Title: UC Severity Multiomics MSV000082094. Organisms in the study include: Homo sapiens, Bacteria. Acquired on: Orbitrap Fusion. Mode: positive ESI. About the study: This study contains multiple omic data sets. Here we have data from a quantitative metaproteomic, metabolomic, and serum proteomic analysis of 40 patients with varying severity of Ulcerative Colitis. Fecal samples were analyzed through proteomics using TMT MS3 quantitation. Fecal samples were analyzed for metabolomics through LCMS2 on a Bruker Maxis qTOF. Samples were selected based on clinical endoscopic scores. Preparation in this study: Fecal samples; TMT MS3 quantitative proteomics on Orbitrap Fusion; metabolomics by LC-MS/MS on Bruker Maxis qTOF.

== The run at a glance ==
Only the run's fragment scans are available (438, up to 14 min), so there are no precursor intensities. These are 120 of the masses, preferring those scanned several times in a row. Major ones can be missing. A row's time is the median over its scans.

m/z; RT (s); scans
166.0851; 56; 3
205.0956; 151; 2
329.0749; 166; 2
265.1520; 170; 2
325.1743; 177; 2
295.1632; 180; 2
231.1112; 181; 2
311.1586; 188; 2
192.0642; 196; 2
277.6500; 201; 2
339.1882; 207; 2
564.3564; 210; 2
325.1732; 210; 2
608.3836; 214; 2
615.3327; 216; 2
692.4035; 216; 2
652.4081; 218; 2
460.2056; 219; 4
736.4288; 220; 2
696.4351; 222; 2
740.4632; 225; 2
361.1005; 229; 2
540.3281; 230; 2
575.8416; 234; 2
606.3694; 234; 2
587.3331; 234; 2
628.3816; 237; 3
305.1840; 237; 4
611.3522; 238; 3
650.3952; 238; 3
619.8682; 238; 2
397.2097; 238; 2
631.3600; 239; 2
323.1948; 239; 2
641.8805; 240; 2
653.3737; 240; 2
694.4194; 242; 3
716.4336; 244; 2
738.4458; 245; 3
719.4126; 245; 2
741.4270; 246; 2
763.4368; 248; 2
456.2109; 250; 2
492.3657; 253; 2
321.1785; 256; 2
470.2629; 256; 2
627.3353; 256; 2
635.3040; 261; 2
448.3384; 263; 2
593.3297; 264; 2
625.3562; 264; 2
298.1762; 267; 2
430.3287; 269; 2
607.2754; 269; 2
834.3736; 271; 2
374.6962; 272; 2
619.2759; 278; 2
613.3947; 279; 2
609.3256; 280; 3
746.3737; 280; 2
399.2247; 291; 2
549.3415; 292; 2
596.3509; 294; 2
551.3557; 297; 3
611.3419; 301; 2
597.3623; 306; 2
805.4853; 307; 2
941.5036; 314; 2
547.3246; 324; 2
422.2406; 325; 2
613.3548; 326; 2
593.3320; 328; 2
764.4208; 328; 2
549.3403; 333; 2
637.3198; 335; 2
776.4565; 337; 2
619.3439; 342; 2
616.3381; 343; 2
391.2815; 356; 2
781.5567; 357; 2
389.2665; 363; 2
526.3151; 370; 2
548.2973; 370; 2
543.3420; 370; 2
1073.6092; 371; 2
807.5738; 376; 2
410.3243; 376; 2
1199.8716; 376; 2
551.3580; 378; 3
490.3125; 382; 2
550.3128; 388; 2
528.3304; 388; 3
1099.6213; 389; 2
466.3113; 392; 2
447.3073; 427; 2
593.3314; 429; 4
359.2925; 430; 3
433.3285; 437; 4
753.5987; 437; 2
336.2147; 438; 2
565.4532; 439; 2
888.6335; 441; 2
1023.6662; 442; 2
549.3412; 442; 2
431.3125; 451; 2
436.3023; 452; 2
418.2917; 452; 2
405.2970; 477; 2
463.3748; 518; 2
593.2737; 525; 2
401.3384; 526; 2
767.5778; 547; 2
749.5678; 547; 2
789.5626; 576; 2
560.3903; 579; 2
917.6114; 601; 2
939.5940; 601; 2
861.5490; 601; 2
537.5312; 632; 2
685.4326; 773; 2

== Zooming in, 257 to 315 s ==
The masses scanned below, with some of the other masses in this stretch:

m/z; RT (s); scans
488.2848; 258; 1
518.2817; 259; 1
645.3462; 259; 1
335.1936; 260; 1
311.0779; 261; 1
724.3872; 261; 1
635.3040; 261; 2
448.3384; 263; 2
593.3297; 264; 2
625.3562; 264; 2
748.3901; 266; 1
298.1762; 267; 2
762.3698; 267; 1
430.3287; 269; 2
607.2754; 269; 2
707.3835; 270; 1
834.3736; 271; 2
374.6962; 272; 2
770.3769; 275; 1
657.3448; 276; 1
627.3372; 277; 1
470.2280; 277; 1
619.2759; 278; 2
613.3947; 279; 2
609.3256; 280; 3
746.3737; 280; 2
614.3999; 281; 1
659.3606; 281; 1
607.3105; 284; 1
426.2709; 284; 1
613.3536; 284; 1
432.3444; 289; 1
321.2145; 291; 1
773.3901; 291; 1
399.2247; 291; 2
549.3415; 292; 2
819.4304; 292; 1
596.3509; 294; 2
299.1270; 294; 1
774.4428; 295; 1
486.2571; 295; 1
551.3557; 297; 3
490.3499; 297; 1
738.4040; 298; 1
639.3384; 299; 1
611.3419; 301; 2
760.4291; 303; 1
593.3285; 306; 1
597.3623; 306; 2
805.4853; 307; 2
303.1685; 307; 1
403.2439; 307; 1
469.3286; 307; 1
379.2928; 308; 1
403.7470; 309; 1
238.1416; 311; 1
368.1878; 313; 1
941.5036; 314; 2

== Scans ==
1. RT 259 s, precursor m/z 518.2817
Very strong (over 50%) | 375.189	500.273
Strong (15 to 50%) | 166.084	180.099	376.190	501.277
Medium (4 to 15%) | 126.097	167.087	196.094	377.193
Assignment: Losses from the precursor: H2O to 500.273.

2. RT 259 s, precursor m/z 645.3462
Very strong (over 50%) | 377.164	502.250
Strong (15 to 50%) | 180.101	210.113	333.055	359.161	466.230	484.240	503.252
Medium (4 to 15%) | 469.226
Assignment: Formula candidates: C31H54N2O10P+ 0.18.

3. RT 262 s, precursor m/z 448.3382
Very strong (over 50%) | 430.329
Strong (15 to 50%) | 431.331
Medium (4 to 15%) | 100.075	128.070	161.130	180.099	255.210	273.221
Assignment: Ion formula C27H46NO4+; adduct and structure open. (p = 1.00).
Peaks:
- 100.075 = C5H10NO+
- 128.070 = C6H10NO2+
- 255.210 = C19H27+
- 273.221 = C19H29O+
- 430.329 = C27H44NO3+ loss of H2O

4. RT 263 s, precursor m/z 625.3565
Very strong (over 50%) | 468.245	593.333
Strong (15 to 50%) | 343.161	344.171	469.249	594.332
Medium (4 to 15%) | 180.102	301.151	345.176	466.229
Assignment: Likely formula C34H48N4O7 ([M+H]+, ion C34H49N4O7+). (p = 0.92).
Peaks:
- 344.171 = C16H26NO7+
- 466.229 = C26H32N3O5+
- 468.245 = C26H34N3O5+
- 593.333 = C33H45N4O6+ loss of CH4O

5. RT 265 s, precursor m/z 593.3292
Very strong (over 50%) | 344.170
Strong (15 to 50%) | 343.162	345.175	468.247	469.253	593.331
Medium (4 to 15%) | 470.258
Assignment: Likely formula C33H44N4O6 ([M+H]+, ion C33H45N4O6+). (p = 0.87).
Possible structures for C33H44N4O6 [M+H]+ (probability):
- CCC1=C(C)C(=O)NC1CC1=NC(=Cc2[nH]c(CC3NC(=O)C(CC)C3C)c(C)c2CCC(=O)O)C(CCC(=O)O)=C1C (in silico): 0.12
- CCC=C(C)C(Cc1[nH]c(C=C2N=C(CC3NC(=O)C(C)=C3CC)C(C)=C2CCC(=O)O)c(CCC(=O)O)c1C)NC=O: 0.04
- not listed: 0.84
Peaks:
- 468.247 = C26H34N3O5+
- 469.253 = C28H37O6+
- 593.331 = C33H45N4O6+ precursor

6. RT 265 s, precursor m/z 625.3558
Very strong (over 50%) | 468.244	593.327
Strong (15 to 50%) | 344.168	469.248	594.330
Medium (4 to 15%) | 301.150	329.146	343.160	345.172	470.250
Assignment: Likely formula C34H48N4O7 ([M+H]+, ion C34H49N4O7+). (p = 0.93).
Peaks:
- 301.150 = C12H21N4O5+
- 343.160 = C14H23N4O6+
- 344.168 = C16H26NO7+
- 468.244 = C26H34N3O5+
- 593.327 = C33H45N4O6+ loss of CH4O

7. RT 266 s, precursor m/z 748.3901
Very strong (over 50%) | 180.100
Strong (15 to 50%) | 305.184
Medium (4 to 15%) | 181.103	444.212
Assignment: Formula candidates: C36H62NO13S+ 0.14.

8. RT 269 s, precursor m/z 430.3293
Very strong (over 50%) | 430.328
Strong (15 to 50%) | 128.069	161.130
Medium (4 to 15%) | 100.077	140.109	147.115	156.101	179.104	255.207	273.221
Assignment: Tentative composition C27H44NO3+. (p = 0.80).
Peaks:
- 100.077 = C5H10NO+
- 128.069 = C6H10NO2+
- 147.115 = C11H15+
- 156.101 = C8H14NO2+
- 273.221 = C19H29O+
- 430.328 = C27H44NO3+ precursor

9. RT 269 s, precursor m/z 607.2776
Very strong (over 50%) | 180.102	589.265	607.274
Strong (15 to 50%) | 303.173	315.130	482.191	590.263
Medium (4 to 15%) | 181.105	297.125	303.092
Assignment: Formula candidates: C37H39N2O6+ 0.29.

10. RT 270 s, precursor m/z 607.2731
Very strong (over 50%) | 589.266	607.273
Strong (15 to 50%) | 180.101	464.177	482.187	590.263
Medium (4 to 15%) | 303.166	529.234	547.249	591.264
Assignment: Tentative composition C31H43O12+. This spectrum alone may not be enough to confirm it.

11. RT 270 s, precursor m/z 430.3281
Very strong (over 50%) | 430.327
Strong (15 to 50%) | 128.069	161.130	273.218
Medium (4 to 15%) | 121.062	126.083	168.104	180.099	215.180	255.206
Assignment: Tentative composition C27H44NO3+. (p = 0.80).
Peaks:
- 128.069 = C6H10NO2+
- 215.180 = C16H23+
- 273.218 = C19H29O+
- 430.327 = C27H44NO3+ precursor

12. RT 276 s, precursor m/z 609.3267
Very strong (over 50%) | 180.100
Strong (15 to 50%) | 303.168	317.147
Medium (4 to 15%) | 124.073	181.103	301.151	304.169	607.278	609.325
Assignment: Likely formula C33H44N4O7 ([M+H]+, ion C33H45N4O7+). (p = 0.83). Class: Tetrapyrroles and derivatives.
Peaks:
- 301.151 = C12H21N4O5+
- 303.168 = C17H23N2O3+
- 609.325 = C33H45N4O7+ precursor

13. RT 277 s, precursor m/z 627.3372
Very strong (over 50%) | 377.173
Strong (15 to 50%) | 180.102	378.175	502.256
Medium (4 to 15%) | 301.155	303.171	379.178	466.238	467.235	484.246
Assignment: Likely formula C33H46N4O8 ([M+H]+, ion C33H47N4O8+). (p = 0.75).
Peaks:
- 301.155 = C17H21N2O3+
- 377.173 = C24H25O4+
- 467.235 = C23H35N2O8+

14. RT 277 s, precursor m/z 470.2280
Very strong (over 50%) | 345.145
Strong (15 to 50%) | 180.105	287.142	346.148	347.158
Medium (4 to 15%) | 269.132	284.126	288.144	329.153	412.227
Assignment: Tentative composition C25H32N3O6+. (p = 0.67).
Peaks:
- 284.126 = C17H18NO3+
- 287.142 = C21H19O+
- 329.153 = C23H21O2+
- 347.158 = C18H23N2O5+

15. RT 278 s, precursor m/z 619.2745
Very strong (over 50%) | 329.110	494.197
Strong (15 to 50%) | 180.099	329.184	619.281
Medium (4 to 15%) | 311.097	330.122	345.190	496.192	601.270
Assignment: Likely formula C33H38N4O8 ([M+H]+, ion C33H39N4O8+). A better scan would help confirm this. (p = 0.87).
Peaks:
- 311.097 = C12H15N4O6+
- 329.184 = C19H25N2O3+
- 330.122 = C20H16N3O2+
- 494.197 = C31H28NO5+
- 496.192 = C27H30NO8+
- 619.281 = C33H39N4O8+ precursor

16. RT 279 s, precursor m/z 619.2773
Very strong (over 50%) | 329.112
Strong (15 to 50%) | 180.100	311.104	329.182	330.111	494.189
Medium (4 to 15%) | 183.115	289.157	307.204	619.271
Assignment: Likely formula C33H38N4O8 ([M+H]+, ion C33H39N4O8+). A better scan would help confirm this. (p = 0.73).
Peaks:
- 183.115 = C14H15+
- 289.157 = C21H21O+
- 307.204 = C22H27O+
- 329.112 = C17H17N2O5+
- 329.182 = C14H25N4O5+
- 330.111 = C21H16NO3+
- 494.189 = C26H28N3O7+
- 619.271 = C33H39N4O8+ precursor

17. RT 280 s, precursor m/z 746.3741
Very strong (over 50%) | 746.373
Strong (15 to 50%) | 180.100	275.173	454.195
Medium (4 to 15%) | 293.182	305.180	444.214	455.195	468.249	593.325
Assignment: Formula candidates: C45H52N3O7+ 0.10.

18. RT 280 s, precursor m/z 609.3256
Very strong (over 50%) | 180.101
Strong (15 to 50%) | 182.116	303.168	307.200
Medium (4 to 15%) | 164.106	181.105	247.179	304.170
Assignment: Tentative composition C33H45N4O7+. (p = 0.70).
Possible structures for C33H44N4O7 [M+H]+ (probability):
- CCC1=C(C)C(Cc2[nH]c(Cc3[nH]c(CC4NC(=O)C(C)=C4CCO)c(C)c3CCC(=O)O)c(CCC(=O)O)c2C)NC1=O: 0.19
- not listed: 0.81
Peaks:
- 164.106 = C10H14NO+
- 182.116 = C10H16NO2+
- 247.179 = C15H23N2O+
- 303.168 = C17H23N2O3+
- 307.200 = C17H27N2O3+

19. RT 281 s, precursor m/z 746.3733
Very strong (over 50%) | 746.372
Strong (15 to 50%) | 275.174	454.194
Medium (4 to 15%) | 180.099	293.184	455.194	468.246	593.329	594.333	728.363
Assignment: C43H51F3N3O5+ fits the precursor's mass; [M+H]+ of C43H50F3N3O5. Structure not assigned.
Peaks:
- 728.363 = C43H49F3N3O4+ loss of H2O
- 746.372 = C43H51F3N3O5+ precursor

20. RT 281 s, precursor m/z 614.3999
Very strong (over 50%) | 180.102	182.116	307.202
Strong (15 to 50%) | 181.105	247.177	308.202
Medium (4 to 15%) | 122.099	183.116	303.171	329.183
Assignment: Formula candidates: C36H56NO7+ 0.30.

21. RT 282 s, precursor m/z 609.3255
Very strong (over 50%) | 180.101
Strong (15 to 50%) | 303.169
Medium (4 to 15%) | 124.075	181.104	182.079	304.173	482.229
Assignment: Likely formula C33H44N4O7 ([M+H]+, ion C33H45N4O7+). (p = 0.87).
Peaks:
- 124.075 = C7H10NO+
- 303.169 = C17H23N2O3+

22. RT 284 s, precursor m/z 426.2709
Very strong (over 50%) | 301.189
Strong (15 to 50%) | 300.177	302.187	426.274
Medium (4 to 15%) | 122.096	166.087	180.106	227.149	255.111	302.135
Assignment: Small ions: 122.096 C8H12N+.

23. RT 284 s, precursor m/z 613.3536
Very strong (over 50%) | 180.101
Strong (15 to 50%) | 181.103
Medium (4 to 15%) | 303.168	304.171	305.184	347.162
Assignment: Tentative composition C33H49N4O7+. (p = 0.70).
Peaks:
- 303.168 = C17H23N2O3+
- 305.184 = C17H25N2O3+

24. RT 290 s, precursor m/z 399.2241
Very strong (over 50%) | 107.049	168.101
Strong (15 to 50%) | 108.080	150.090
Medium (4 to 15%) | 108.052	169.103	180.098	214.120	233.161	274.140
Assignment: Likely formula C23H30N2O4 ([M+H]+, ion C23H31N2O4+). (p = 0.81).
Peaks:
- 107.049 = C7H7O+
- 108.080 = C7H10N+
- 150.090 = C9H12NO+
- 168.101 = C9H14NO2+

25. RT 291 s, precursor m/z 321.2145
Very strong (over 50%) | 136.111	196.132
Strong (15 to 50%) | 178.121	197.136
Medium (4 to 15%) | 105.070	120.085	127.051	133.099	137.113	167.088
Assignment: Tentative composition C18H29N2O3+. (p = 0.66).
Peaks:
- 105.070 = C8H9+
- 136.111 = C9H14N+
- 178.121 = C11H16NO+
- 196.132 = C11H18NO2+

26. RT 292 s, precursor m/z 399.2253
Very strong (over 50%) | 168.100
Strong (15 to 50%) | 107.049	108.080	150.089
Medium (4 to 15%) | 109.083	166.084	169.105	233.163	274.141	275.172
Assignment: Likely formula C23H30N2O4 ([M+H]+, ion C23H31N2O4+). (p = 0.84).
Peaks:
- 107.049 = C7H7O+
- 108.080 = C7H10N+
- 166.084 = C9H12NO2+
- 168.100 = C9H14NO2+
- 233.163 = C14H21N2O+
- 274.141 = C16H20NO3+
- 275.172 = C16H23N2O2+

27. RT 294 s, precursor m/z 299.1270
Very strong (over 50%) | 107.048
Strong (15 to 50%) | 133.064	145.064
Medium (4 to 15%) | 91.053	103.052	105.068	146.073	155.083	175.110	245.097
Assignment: Likely formula C18H18O4 ([M+H]+, ion C18H19O4+). (p = 0.71).
Peaks:
- 91.053 = C7H7+
- 105.068 = C8H9+
- 107.048 = C7H7O+
- 133.064 = C9H9O+
- 145.064 = C10H9O+
- 175.110 = C12H15O+
- 245.097 = C18H13O+ loss of 3 H2O

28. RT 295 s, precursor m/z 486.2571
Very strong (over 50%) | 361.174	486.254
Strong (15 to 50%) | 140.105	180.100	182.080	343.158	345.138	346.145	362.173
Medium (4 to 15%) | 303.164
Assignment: Likely formula C26H35N3O6 ([M+H]+, ion C26H36N3O6+). A better scan would help confirm this. (p = 0.71).
Peaks:
- 182.080 = C9H12NO3+
- 361.174 = C19H25N2O5+
- 486.254 = C26H36N3O6+ precursor

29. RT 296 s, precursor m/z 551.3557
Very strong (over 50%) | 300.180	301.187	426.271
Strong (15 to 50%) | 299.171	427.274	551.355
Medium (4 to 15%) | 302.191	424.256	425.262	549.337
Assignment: Tentative composition C32H47N4O4+. (p = 0.50).
Peaks:
- 299.171 = C13H23N4O4+
- 424.256 = C25H34N3O3+
- 426.271 = C25H36N3O3+
- 551.355 = C32H47N4O4+ precursor

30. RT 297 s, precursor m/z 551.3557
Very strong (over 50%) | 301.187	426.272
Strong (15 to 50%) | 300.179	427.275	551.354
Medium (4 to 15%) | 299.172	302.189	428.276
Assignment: Tentative composition C32H47N4O4+. (p = 0.50).
Peaks:
- 299.172 = C13H23N4O4+
- 301.187 = C13H25N4O4+
- 426.272 = C25H36N3O3+
- 551.354 = C32H47N4O4+ precursor

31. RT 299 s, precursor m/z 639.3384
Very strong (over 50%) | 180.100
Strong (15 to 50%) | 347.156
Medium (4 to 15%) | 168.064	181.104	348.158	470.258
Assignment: Likely formula C34H46N4O8 ([M+H]+, ion C34H47N4O8+). (p = 0.77)

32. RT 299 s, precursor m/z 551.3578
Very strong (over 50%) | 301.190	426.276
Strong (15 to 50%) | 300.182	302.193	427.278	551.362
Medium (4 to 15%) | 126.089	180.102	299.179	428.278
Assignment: Tentative composition C32H47N4O4+. (p = 0.50).
Peaks:
- 299.179 = C23H23+
- 301.190 = C18H25N2O2+
- 551.362 = C32H47N4O4+ precursor

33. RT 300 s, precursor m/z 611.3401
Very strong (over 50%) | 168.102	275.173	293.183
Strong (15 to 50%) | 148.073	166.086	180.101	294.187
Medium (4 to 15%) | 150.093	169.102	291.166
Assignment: Likely formula C33H46N4O7 ([M+H]+, ion C33H47N4O7+). (p = 0.78). Class: Tetrapyrroles and derivatives.
Peaks:
- 166.086 = C9H12NO2+
- 168.102 = C9H14NO2+
- 275.173 = C16H23N2O2+
- 291.166 = C11H23N4O5+

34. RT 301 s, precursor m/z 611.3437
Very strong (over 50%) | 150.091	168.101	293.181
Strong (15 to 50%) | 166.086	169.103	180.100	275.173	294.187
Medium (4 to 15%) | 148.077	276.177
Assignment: Likely formula C33H46N4O7 ([M+H]+, ion C33H47N4O7+). (p = 0.82).
Peaks:
- 150.091 = C9H12NO+
- 166.086 = C9H12NO2+
- 168.101 = C9H14NO2+
- 293.181 = C11H25N4O5+

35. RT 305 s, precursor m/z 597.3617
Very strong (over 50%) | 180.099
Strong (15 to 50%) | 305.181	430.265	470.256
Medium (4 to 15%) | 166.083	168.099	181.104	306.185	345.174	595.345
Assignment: [M+H]+ of C33H48N4O6; best candidate, uncertain: Stercobilinogen, CCC1C(=O)NC(Cc2[nH]c(Cc3[nH]c(CC4NC(=O)C(C)C4CC)c(C)c3CCC(=O)O)c(CCC(=O)O)c2C)C1C. (p = 0.57).
Possible structures for C33H48N4O6 [M+H]+ (probability):
- Stercobilinogen, CCC1C(=O)NC(Cc2[nH]c(Cc3[nH]c(CC4NC(=O)C(C)C4CC)c(C)c3CCC(=O)O)c(CCC(=O)O)c2C)C1C: 0.57
- not listed: 0.43
Peaks:
- 168.099 = C4H14N3O4+
- 305.181 = C12H25N4O5+
- 345.174 = C14H25N4O6+
- 430.265 = C24H36N3O4+

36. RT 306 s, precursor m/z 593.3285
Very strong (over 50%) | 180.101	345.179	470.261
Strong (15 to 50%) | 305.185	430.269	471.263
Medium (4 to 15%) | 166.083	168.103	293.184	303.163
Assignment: Likely formula C33H44N4O6 ([M+H]+, ion C33H45N4O6+). (p = 0.92). Class: Tetrapyrroles and derivatives.
Possible structures for C33H44N4O6 [M+H]+ (probability):
- Urobilinogen, CCC1=C(C)C(Cc2[nH]c(Cc3[nH]c(CC4NC(=O)C(C)=C4CC)c(C)c3CCC(=O)O)c(CCC(=O)O)c2C)NC1=O: 0.47
- CCC1=C(C)C(Cc2[nH]c(Cc3[nH]c(CC4NC(=O)C(CC)=C4C)c(C)c3CCC(=O)O)c(CCC(=O)O)c2C)NC1=O: 0.05
- C=CC1=C(C)C(Cc2[nH]c(Cc3[nH]c(CC4NC(=O)C(C)C4CC)c(C)c3CCC(=O)O)c(CCC(=O)O)c2C)NC1=O: 0.04
- not listed: 0.44
Peaks:
- 293.184 = C16H25N2O3+
- 303.163 = C12H23N4O5+
- 305.185 = C17H25N2O3+
- 345.179 = C19H25N2O4+
- 430.269 = C24H36N3O4+
- 470.261 = C26H36N3O5+

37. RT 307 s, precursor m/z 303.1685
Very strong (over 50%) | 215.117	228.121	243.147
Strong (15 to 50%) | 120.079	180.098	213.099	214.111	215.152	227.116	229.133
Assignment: Ion formula C17H23N2O3+; adduct and structure open. Possibly formed in the source. (p = 1.00).
Peaks:
- 120.079 = C8H10N+
- 215.117 = C13H15N2O+ loss of C4H8O2
- 215.152 = C14H19N2+ loss of C3H4O3
- 227.116 = C14H15N2O+ loss of C3H8O2
- 229.133 = C14H17N2O+ loss of C3H6O2
- 243.147 = C15H19N2O+ loss of C2H4O2

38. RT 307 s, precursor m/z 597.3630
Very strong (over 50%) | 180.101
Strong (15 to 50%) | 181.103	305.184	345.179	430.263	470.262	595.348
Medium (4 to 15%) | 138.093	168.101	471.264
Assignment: [M+H]+ of C33H48N4O6; best candidate, uncertain: Stercobilinogen, CCC1C(=O)NC(Cc2[nH]c(Cc3[nH]c(CC4NC(=O)C(C)C4CC)c(C)c3CCC(=O)O)c(CCC(=O)O)c2C)C1C. A better scan would help confirm this. (p = 0.55).
Possible structures for C33H48N4O6 [M+H]+ (probability):
- Stercobilinogen, CCC1C(=O)NC(Cc2[nH]c(Cc3[nH]c(CC4NC(=O)C(C)C4CC)c(C)c3CCC(=O)O)c(CCC(=O)O)c2C)C1C: 0.55
- not listed: 0.45
Peaks:
- 168.101 = C9H14NO2+
- 305.184 = C17H25N2O3+
- 345.179 = C19H25N2O4+
- 470.262 = C26H36N3O5+

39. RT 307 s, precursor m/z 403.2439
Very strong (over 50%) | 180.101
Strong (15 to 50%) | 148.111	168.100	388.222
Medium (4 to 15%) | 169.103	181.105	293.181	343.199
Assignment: Small ions: 148.111 C10H14N+.

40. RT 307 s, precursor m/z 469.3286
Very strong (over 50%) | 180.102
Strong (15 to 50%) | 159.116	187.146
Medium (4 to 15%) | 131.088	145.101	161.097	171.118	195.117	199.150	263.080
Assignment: Ion formula C30H45O4+; adduct and structure open. A better scan would help confirm this. Much of the strong signal is not assigned to this ion.

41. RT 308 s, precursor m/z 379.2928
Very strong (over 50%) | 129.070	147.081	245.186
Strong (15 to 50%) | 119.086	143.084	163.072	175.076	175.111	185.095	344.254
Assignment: Small ions: 129.070 C10H9+, 119.086 C9H11+.

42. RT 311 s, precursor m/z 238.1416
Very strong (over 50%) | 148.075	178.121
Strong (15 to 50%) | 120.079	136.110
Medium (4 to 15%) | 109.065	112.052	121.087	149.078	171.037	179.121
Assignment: Likely formula C13H19NO3 ([M+H]+, ion C13H20NO3+). (p = 0.80).
Peaks:
- 109.065 = C7H9O+
- 120.079 = C8H10N+
- 121.087 = C5H13O3+
- 136.110 = C9H14N+
- 148.075 = C9H10NO+ loss of C4H10O2
- 178.121 = C11H16NO+ loss of C2H4O2

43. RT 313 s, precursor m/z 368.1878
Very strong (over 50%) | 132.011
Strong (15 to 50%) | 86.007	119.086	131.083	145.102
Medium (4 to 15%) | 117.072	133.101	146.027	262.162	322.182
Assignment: Losses from the precursor: CH2O2 to 322.182. Small ions: 133.101 C10H13+, 119.086 C9H11+.

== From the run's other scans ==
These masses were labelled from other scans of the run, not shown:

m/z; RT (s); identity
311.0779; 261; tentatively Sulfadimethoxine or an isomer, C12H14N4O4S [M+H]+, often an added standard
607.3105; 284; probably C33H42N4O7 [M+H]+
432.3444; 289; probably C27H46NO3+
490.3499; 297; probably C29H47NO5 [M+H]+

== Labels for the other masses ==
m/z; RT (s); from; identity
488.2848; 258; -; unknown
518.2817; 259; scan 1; unknown
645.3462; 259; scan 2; unknown
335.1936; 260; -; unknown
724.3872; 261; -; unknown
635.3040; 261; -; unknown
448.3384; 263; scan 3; C27H46NO4+
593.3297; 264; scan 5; probably C33H44N4O6 [M+H]+
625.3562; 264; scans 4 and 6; probably C34H48N4O7 [M+H]+
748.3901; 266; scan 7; unknown
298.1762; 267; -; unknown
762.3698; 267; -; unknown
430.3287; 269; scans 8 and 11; tentatively C27H44NO3+
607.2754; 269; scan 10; tentatively C31H43O12+
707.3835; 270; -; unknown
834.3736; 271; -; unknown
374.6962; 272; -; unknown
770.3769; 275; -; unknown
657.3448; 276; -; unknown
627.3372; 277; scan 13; probably C33H46N4O8 [M+H]+
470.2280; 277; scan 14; tentatively C25H32N3O6+
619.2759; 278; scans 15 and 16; probably C33H38N4O8 [M+H]+
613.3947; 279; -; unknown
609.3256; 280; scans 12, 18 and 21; probably C33H44N4O7 [M+H]+
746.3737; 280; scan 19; probably C43H50F3N3O5 [M+H]+
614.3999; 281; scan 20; unknown
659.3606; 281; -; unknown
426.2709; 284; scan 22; unknown
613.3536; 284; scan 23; tentatively C33H49N4O7+
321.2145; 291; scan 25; tentatively C18H29N2O3+
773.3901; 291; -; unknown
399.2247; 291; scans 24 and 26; probably C23H30N2O4 [M+H]+
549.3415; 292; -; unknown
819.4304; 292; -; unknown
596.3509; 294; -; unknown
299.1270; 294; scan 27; probably C18H18O4 [M+H]+
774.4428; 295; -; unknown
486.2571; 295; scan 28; probably C26H35N3O6 [M+H]+
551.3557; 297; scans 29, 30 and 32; tentatively C32H47N4O4+
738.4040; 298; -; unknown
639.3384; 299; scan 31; probably C34H46N4O8 [M+H]+
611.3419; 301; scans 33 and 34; probably C33H46N4O7 [M+H]+
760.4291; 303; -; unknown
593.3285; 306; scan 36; probably C33H44N4O6 [M+H]+
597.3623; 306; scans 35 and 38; tentatively Stercobilinogen, C33H48N4O6 [M+H]+
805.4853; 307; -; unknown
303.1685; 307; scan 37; C17H23N2O3+
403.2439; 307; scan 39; unknown
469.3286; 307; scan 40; probably C30H45O4+ (the spectrum may be mixed)
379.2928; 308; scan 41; unknown
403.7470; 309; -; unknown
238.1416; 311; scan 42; probably C13H19NO3 [M+H]+
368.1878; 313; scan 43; unknown
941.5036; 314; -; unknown